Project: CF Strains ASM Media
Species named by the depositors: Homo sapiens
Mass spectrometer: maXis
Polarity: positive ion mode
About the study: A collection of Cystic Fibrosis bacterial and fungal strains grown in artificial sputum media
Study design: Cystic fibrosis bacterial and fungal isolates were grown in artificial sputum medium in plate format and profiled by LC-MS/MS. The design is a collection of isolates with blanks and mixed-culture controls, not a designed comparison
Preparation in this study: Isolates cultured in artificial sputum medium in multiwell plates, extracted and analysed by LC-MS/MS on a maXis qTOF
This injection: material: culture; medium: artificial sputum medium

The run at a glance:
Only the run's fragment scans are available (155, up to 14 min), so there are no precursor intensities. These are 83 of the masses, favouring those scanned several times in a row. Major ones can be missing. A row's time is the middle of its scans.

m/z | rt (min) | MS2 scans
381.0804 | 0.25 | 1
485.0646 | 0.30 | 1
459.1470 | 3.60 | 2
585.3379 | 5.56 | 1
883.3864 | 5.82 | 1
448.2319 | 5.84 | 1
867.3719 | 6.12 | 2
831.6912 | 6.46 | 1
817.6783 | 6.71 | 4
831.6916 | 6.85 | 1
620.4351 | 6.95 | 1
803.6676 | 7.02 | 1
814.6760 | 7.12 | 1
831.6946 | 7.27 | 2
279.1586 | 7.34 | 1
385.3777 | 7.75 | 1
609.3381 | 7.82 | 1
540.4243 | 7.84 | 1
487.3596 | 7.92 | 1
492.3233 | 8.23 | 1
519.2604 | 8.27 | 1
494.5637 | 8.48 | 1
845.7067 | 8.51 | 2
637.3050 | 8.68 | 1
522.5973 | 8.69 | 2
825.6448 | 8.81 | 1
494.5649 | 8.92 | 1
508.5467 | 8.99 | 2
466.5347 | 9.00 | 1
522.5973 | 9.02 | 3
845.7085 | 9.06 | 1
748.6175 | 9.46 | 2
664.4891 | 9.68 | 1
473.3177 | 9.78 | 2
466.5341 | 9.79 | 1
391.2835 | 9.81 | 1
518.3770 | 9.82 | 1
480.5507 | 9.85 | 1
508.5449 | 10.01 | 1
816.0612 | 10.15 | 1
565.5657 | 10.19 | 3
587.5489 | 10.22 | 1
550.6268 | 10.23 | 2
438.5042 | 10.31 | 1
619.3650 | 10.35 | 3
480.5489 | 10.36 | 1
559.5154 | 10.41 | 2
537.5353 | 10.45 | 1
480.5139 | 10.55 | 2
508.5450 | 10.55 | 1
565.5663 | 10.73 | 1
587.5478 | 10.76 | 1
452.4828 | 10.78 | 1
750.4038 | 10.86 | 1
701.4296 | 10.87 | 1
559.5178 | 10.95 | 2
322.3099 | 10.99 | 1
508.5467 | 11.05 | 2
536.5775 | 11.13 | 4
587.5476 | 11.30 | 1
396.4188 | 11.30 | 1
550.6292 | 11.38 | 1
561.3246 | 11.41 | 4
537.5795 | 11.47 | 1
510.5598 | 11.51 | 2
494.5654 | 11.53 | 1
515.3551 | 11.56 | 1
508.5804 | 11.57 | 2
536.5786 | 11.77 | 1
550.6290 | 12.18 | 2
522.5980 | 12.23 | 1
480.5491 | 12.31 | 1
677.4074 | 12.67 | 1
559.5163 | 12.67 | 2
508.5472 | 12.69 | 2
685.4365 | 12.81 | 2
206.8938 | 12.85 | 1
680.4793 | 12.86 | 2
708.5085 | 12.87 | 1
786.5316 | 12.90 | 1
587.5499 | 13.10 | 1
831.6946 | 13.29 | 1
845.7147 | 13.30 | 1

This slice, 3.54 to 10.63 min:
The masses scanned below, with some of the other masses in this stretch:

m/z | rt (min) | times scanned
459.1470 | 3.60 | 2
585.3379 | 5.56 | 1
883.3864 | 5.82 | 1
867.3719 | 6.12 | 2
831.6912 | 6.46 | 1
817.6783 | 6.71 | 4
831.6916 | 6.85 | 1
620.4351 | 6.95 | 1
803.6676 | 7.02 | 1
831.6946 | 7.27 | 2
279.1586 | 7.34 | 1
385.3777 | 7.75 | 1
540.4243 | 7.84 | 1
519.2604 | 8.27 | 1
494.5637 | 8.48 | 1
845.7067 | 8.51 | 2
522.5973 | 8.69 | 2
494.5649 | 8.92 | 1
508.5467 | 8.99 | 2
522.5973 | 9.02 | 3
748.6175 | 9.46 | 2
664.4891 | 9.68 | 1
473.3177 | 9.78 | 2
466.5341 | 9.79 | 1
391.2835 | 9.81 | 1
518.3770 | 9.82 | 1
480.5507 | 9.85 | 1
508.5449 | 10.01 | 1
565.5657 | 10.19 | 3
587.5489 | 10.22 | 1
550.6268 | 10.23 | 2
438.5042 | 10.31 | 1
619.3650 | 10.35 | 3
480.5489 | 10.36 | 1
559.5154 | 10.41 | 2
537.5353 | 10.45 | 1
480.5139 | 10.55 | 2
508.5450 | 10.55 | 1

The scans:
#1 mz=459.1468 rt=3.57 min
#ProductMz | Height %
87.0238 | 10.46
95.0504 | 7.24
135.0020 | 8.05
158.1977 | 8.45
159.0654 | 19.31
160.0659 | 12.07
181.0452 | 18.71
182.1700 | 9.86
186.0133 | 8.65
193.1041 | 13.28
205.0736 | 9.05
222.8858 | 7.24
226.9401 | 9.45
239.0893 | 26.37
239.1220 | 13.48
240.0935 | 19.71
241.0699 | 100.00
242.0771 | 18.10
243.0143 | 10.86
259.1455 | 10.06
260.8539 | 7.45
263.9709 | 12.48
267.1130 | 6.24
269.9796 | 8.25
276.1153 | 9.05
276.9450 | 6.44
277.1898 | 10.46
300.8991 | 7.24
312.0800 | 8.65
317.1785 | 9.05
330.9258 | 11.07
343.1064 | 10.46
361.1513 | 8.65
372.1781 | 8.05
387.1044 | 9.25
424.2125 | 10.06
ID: Composition C18H28NaO12+; not identified further. This scan alone may not settle the call.
Peaks: 361.1513: C16H25O9+ (loss of C2H3NaO3) | 243.0143: C9H7O8+ | 239.0893: C10H16NaO5+ | 159.0654: C7H11O4+ | 95.0504: C6H7O+

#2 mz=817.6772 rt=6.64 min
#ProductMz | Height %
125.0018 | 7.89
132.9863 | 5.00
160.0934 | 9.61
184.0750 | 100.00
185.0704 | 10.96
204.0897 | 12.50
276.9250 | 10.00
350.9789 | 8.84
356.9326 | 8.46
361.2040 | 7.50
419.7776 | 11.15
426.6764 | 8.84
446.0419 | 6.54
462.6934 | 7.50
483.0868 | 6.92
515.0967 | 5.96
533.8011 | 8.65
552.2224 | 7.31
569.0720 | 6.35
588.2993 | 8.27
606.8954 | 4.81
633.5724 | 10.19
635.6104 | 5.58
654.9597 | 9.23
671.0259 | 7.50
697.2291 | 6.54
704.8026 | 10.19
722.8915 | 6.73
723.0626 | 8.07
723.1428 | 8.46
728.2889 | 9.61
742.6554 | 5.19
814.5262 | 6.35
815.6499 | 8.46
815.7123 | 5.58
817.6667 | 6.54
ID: Best ion formula, uncertain: C46H94N2O7P+.
Peaks: 185.0704: C11H9N2O+ | 184.0750: C12H10NO+

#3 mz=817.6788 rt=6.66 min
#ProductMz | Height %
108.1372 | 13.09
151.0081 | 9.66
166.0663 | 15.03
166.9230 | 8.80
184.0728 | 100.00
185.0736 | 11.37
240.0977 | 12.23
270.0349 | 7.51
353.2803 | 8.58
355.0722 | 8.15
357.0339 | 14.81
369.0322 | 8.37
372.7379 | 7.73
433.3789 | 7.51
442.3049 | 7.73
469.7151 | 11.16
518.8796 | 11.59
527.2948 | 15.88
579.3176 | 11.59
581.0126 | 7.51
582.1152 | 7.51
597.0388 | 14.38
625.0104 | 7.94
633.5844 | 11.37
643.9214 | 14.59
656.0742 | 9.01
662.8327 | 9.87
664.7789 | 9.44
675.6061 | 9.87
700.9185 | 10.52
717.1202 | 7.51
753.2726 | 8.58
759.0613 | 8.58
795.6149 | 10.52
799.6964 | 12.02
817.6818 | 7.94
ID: Likely the lipid PC O-38:2 (C46H90NO7P, [M+NH4]+).

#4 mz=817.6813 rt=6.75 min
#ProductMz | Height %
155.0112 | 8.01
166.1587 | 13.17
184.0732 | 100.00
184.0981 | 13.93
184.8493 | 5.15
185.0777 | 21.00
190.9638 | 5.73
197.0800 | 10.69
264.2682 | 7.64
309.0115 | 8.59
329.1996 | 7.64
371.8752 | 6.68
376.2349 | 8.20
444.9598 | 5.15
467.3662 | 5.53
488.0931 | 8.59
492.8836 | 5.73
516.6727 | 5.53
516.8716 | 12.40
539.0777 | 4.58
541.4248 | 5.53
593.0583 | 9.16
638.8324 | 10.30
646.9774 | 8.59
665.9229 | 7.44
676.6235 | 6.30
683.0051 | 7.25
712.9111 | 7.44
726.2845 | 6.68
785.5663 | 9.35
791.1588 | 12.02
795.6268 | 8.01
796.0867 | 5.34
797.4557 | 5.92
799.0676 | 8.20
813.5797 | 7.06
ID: Likely the lipid PC O-38:2 (C46H90NO7P, [M+NH4]+).
Peaks: 676.6235: C43H82NO4+ | 264.2682: C18H34N+ | 197.0800: C10H13O4+ | 184.0981: C9H14NO3+ | 184.0732: C5H15NO4P+ | 166.1587: C11H20N+ | 155.0112: C3H8O5P+

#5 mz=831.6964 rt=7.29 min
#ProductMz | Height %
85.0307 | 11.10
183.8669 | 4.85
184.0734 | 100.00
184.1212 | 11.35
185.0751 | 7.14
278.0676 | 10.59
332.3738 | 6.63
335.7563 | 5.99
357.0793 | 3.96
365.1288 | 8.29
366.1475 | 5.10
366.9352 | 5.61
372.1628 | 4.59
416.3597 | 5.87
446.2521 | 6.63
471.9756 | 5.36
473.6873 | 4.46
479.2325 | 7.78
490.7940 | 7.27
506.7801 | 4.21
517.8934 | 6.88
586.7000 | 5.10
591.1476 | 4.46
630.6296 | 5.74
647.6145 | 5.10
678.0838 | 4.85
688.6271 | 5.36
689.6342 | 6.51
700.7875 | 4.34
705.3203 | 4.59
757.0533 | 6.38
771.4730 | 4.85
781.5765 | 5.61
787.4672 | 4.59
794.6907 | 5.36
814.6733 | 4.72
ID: Likely the lipid SM 42:1;O3 (C47H95N2O7P, [M+H]+).
Peaks: 814.6733: C47H93NO7P+ (loss of NH3) | 688.6271: C44H82NO4+ | 184.0734: C5H15NO4P+

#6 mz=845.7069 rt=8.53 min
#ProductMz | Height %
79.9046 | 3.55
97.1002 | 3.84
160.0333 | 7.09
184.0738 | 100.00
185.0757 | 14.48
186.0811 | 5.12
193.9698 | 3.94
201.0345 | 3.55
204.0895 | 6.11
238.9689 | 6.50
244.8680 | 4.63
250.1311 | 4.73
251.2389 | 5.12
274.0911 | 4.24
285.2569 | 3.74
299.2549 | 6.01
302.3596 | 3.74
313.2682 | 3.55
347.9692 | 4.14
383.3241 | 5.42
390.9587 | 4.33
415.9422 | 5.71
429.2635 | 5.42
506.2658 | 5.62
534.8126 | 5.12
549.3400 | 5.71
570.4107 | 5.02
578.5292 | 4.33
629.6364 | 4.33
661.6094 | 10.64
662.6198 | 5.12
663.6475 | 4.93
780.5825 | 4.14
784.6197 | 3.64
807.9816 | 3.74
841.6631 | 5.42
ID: Tentatively the lipid PC O-40:2 (C48H94NO7P, [M+NH4]+).
Peaks: 663.6475: C47H83O+ | 578.5292: C33H73NO4P+ | 383.3241: C22H43N2O3+ | 251.2389: C17H31O+ | 184.0738: C5H15NO4P+

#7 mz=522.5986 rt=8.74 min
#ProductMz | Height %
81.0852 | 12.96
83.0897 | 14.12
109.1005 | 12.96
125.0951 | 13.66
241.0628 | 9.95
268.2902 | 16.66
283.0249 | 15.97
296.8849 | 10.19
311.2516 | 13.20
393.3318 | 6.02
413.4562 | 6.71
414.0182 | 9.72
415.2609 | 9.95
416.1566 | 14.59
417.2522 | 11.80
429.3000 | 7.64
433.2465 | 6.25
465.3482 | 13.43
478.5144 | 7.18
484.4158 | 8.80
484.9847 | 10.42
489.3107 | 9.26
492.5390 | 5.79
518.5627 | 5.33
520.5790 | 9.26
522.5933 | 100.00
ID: Best ion formula, uncertain: C36H76N+. Some main peaks are unassigned, so the spectrum may be mixed.

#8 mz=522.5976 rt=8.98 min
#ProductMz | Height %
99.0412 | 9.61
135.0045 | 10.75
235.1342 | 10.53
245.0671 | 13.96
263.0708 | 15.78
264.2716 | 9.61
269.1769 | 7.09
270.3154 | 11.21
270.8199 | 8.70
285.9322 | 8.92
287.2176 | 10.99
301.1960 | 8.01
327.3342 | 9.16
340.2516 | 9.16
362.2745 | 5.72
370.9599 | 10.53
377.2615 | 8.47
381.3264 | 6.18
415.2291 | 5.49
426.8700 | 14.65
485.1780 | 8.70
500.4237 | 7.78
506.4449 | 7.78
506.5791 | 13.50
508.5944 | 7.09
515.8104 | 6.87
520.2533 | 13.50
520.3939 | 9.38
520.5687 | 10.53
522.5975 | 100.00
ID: Best ion formula, uncertain: C36H76N+.

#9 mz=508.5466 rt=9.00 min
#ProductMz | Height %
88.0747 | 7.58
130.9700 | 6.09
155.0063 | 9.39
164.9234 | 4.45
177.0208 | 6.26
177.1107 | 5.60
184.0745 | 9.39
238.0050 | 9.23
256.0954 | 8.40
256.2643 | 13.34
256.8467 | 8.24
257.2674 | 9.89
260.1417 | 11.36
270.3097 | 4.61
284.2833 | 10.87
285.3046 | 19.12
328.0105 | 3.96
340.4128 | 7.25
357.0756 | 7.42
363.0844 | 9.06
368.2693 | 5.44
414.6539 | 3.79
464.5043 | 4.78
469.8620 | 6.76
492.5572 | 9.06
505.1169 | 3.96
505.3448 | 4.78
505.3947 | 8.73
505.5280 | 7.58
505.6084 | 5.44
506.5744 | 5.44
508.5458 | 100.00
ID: Low-mass fragments fit 88.0747 C4H10NO+. Ranked ion formulas (unconfirmed): C34H70NO+, score 0.24. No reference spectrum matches.

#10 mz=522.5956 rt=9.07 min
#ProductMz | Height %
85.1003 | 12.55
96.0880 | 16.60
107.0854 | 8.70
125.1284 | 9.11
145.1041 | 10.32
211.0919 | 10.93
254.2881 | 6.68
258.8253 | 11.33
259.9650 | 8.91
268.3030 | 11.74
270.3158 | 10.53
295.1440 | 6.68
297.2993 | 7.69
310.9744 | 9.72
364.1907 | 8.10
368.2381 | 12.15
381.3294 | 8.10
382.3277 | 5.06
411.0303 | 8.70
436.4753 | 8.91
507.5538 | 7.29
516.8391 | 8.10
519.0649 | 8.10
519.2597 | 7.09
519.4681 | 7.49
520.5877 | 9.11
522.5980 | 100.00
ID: Best ion formula, uncertain: C36H76N+. This scan alone may not settle the call.

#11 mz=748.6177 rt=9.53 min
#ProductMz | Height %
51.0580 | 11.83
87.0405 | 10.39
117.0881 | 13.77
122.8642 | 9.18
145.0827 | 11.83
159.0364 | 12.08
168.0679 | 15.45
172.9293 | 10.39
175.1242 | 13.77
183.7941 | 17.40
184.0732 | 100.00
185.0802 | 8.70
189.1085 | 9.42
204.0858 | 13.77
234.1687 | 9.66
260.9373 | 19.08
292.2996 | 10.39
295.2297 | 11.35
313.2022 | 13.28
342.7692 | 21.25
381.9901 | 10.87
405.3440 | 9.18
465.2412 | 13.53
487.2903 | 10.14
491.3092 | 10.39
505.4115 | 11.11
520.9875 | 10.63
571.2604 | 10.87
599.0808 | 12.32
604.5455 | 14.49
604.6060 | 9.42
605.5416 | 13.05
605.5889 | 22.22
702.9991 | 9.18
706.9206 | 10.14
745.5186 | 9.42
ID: ether phosphatidylcholine; PC O-34:0; C42H86NO7P; [M+H]+.
Peaks: 605.5889: C40H77O3+ | 604.6060: C40H78NO2+ | 604.5455: C35H75NO4P+ | 292.2996: C20H38N+ | 234.1687: C11H24NO4+ | 185.0802: C9H13O4+ | 184.0732: C5H15NO4P+

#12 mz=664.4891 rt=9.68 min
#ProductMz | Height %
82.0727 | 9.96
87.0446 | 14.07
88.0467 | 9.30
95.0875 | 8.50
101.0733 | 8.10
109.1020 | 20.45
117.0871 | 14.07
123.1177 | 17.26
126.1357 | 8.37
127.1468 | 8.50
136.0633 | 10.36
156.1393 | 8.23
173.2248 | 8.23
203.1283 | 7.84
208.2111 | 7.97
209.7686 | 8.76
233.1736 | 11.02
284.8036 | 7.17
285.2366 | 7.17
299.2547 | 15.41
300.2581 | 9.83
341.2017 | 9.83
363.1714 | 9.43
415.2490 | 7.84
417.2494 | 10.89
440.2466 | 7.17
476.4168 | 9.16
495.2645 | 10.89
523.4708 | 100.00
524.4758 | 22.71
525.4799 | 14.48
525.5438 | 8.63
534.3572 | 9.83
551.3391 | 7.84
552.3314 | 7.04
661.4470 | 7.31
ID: PE 30:0, C35H70NO8P, [M+H]+; phosphatidylethanolamine by its class-specific fragments. Only the total of carbons and double bonds is known.
Peaks: 534.3572: C27H53NO7P+ | 523.4708: C33H63O4+ | 415.2490: C18H40O8P+ | 233.1736: C12H25O4+ | 203.1283: C10H19O4+ | 156.1393: C9H18NO+ | 127.1468: C9H19+ | 123.1177: C9H15+ | 109.1020: C8H13+ | 87.0446: C4H7O2+

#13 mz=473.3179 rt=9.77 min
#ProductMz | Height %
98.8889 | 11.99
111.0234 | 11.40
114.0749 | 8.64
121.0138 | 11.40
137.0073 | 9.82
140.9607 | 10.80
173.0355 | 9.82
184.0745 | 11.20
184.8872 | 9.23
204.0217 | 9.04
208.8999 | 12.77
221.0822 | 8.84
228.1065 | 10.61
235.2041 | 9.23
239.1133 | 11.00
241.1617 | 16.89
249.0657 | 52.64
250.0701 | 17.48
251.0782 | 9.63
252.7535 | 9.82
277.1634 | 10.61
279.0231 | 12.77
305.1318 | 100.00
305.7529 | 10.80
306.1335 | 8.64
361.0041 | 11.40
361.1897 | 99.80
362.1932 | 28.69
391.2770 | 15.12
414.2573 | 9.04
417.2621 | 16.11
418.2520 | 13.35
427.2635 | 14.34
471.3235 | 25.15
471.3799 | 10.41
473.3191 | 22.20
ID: Composition C29H46O3P+; not identified further. This scan alone may not settle the call.

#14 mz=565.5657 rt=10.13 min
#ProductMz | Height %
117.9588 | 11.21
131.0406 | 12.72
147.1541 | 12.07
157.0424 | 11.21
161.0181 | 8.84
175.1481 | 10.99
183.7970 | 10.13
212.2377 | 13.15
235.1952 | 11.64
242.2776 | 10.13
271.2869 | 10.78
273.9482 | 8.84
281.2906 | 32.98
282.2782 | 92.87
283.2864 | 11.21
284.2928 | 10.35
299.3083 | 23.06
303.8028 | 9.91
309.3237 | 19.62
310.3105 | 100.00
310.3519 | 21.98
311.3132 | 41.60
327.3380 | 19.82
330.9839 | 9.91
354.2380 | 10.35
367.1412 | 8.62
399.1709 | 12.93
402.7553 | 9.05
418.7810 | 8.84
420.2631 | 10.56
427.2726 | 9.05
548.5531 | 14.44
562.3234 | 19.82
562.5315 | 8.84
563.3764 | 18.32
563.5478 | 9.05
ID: Tentatively N-[2-(hexadecanoylamino)ethyl]octadecanamide, CCCCCCCCCCCCCCCCCC(=O)NCCNC(=O)CCCCCCCCCCCCCCC or a related isomer (C36H72N2O2, [M+H]+). This scan alone may not settle the call.
Peaks: 327.3380: C20H43N2O+ | 310.3105: C20H40NO+ | 299.3083: C18H39N2O+ | 284.2928: C18H38NO+ | 282.2782: C18H36NO+ | 212.2377: C14H30N+ | 175.1481: C13H19+

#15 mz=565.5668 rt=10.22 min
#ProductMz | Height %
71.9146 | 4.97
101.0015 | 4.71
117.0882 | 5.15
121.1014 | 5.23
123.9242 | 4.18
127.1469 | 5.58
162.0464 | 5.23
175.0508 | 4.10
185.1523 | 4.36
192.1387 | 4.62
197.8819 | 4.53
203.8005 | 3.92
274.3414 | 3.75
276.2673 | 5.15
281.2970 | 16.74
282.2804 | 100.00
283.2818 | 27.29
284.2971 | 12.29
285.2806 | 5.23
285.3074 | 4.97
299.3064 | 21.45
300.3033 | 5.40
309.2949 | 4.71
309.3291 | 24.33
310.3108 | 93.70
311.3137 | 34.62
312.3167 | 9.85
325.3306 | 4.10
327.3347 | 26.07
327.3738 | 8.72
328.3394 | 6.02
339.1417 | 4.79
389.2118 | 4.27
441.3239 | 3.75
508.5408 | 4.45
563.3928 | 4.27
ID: [M+H]+ of C36H72N2O2; probably N-[2-(hexadecanoylamino)ethyl]octadecanamide, CCCCCCCCCCCCCCCCCC(=O)NCCNC(=O)CCCCCCCCCCCCCCC or a near isomer.
Peaks: 327.3738: C21H47N2+ | 327.3347: C20H43N2O+ | 310.3108: C20H40NO+ | 309.3291: C20H41N2+ | 299.3064: C18H39N2O+ | 285.2806: C18H37O2+ | 284.2971: C18H38NO+ | 282.2804: C18H36NO+ | 281.2970: C18H37N2+ | 276.2673: C19H34N+ | 192.1387: C12H18NO+ | 185.1523: C11H21O2+ | 127.1469: C9H19+ | 121.1014: C9H13+

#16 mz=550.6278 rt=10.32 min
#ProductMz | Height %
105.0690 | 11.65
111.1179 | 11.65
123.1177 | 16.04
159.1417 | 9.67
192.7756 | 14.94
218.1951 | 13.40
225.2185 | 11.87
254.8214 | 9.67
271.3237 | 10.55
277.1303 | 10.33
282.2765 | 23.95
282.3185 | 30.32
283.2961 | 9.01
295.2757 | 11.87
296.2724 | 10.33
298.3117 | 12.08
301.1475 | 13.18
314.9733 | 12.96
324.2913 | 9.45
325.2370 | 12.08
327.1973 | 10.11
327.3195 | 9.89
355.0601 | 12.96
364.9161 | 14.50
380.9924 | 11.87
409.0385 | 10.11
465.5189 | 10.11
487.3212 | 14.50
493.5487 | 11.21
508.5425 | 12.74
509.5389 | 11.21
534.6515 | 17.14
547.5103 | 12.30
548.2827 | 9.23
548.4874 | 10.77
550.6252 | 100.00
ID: Best ion formula, uncertain: C38H80N+. Some main peaks are unassigned, so the spectrum may be mixed.

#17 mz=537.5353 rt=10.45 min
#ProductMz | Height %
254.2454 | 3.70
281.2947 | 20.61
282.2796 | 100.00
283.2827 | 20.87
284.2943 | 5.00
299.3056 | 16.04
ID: Tentatively N-[2-(hexadecanoylamino)ethyl]hexadecanamide, CCCCCCCCCCCCCCCC(=O)NCCNC(=O)CCCCCCCCCCCCCCC or a related isomer (C34H68N2O2, [M+H]+).
Peaks: 299.3056: C18H39N2O+ | 284.2943: C18H38NO+ | 282.2796: C18H36NO+ | 281.2947: C18H37N2+

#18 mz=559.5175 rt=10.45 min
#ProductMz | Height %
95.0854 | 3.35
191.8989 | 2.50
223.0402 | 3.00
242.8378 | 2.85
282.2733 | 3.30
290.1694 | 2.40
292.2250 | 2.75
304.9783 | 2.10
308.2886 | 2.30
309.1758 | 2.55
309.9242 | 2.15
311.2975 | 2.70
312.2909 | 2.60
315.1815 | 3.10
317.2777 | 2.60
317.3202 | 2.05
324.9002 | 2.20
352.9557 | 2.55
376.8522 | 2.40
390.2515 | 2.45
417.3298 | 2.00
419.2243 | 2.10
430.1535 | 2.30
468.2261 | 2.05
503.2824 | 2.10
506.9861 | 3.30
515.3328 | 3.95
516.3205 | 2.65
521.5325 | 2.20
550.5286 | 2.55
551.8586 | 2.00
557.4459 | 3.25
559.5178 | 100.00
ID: Comes out with scan 17, and together they fit one molecule, C34H68N2O2, as [M+H]+ there and [M+Na]+ here. So this ion is probably C34H68N2NaO2+.

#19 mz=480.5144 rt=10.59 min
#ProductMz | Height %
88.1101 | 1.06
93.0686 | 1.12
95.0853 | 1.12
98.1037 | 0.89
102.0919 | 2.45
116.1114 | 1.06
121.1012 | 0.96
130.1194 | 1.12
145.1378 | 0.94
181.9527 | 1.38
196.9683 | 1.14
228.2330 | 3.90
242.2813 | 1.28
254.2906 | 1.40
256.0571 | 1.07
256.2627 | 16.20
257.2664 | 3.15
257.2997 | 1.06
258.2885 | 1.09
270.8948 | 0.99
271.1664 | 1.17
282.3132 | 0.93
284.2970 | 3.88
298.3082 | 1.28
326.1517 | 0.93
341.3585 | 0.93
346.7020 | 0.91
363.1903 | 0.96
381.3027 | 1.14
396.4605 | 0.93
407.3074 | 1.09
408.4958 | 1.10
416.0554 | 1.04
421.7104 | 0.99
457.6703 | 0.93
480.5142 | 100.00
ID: Ion C32H66NO+, likely [M+H]+ of C32H65NO; structure open.
Possible structures for C32H65NO [M+H]+ (probability): N-hexadecylhexadecanamide, CCCCCCCCCCCCCCCCNC(=O)CCCCCCCCCCCCCCC, p=0.45 | N-octadecyltetradecanamide, CCCCCCCCCCCCCCCCCCNC(=O)CCCCCCCCCCCCC, p=0.08 | N-tetradecyloctadecanamide, CCCCCCCCCCCCCCCCCC(=O)NCCCCCCCCCCCCCC, p=0.08 | other, p=0.39
Peaks: 480.5142: C32H66NO+ precursor | 298.3082: C19H40NO+ | 284.2970: C18H38NO+ | 282.3132: C19H40N+ | 256.2627: C16H34NO+ | 228.2330: C14H30NO+ | 121.1012: C9H13+ | 102.0919: C5H12NO+ | 95.0853: C7H11+ | 93.0686: C7H9+

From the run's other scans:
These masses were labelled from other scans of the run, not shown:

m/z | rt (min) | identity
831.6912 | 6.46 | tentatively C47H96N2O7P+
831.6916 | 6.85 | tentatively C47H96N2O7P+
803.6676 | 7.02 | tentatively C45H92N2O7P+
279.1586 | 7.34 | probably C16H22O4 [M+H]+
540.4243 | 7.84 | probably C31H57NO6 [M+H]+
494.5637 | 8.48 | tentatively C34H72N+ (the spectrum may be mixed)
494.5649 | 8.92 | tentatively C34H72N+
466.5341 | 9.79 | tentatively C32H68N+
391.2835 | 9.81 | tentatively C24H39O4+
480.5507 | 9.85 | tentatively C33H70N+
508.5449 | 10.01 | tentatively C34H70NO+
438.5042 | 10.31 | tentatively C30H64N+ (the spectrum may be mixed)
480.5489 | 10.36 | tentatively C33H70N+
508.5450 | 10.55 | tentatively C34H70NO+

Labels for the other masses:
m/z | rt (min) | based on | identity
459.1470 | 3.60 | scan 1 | probably C18H28NaO12+
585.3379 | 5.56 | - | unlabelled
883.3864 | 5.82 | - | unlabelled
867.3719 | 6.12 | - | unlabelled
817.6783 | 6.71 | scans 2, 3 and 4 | likely PC O-38:2, C46H90NO7P [M+NH4]+
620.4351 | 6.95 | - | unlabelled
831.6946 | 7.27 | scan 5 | likely SM 42:1;O3, C47H95N2O7P [M+H]+
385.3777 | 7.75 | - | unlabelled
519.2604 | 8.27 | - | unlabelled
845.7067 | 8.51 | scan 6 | tentatively PC O-40:2, C48H94NO7P [M+NH4]+
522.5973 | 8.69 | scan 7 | tentatively C36H76N+ (the spectrum may be mixed)
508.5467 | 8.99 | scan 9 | unlabelled
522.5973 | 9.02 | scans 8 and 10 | tentatively C36H76N+
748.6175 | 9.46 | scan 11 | PC O-34:0, C42H86NO7P [M+H]+
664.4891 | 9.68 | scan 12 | PE 30:0, C35H70NO8P [M+H]+
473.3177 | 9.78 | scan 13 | probably C29H46O3P+
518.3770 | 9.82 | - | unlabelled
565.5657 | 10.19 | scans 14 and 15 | likely N-[2-(hexadecanoylamino)ethyl]octadecanamide or an isomer, C36H72N2O2 [M+H]+, usually a lab contaminant
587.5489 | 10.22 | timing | probably [M+Na]+ of the molecule that gives 565.5657 (likely N-[2-(hexadecanoylamino)ethyl]octadecanamide or an isomer), usually a lab contaminant
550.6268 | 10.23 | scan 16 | tentatively C38H80N+ (the spectrum may be mixed)
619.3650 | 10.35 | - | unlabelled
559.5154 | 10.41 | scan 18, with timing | probably [M+Na]+ of the molecule that gives 537.5353 (tentatively N-[2-(hexadecanoylamino)ethyl]hexadecanamide or an isomer), usually a lab contaminant
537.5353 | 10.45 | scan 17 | tentatively N-[2-(hexadecanoylamino)ethyl]hexadecanamide or an isomer, C34H68N2O2 [M+H]+, usually a lab contaminant
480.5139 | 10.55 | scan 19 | probably C32H65NO [M+H]+

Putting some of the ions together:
- At 10.19 min, 2 masses probably come from one molecule, likely N-[2-(hexadecanoylamino)ethyl]octadecanamide or an isomer (C36H72N2O2), usually a lab contaminant: 565.5657 [M+H]+ and 587.5489 [M+Na]+.
- At 10.45 min, 2 masses probably come from one molecule, tentatively N-[2-(hexadecanoylamino)ethyl]hexadecanamide or an isomer (C34H68N2O2), usually a lab contaminant: 537.5353 [M+H]+ and 559.5154 [M+Na]+.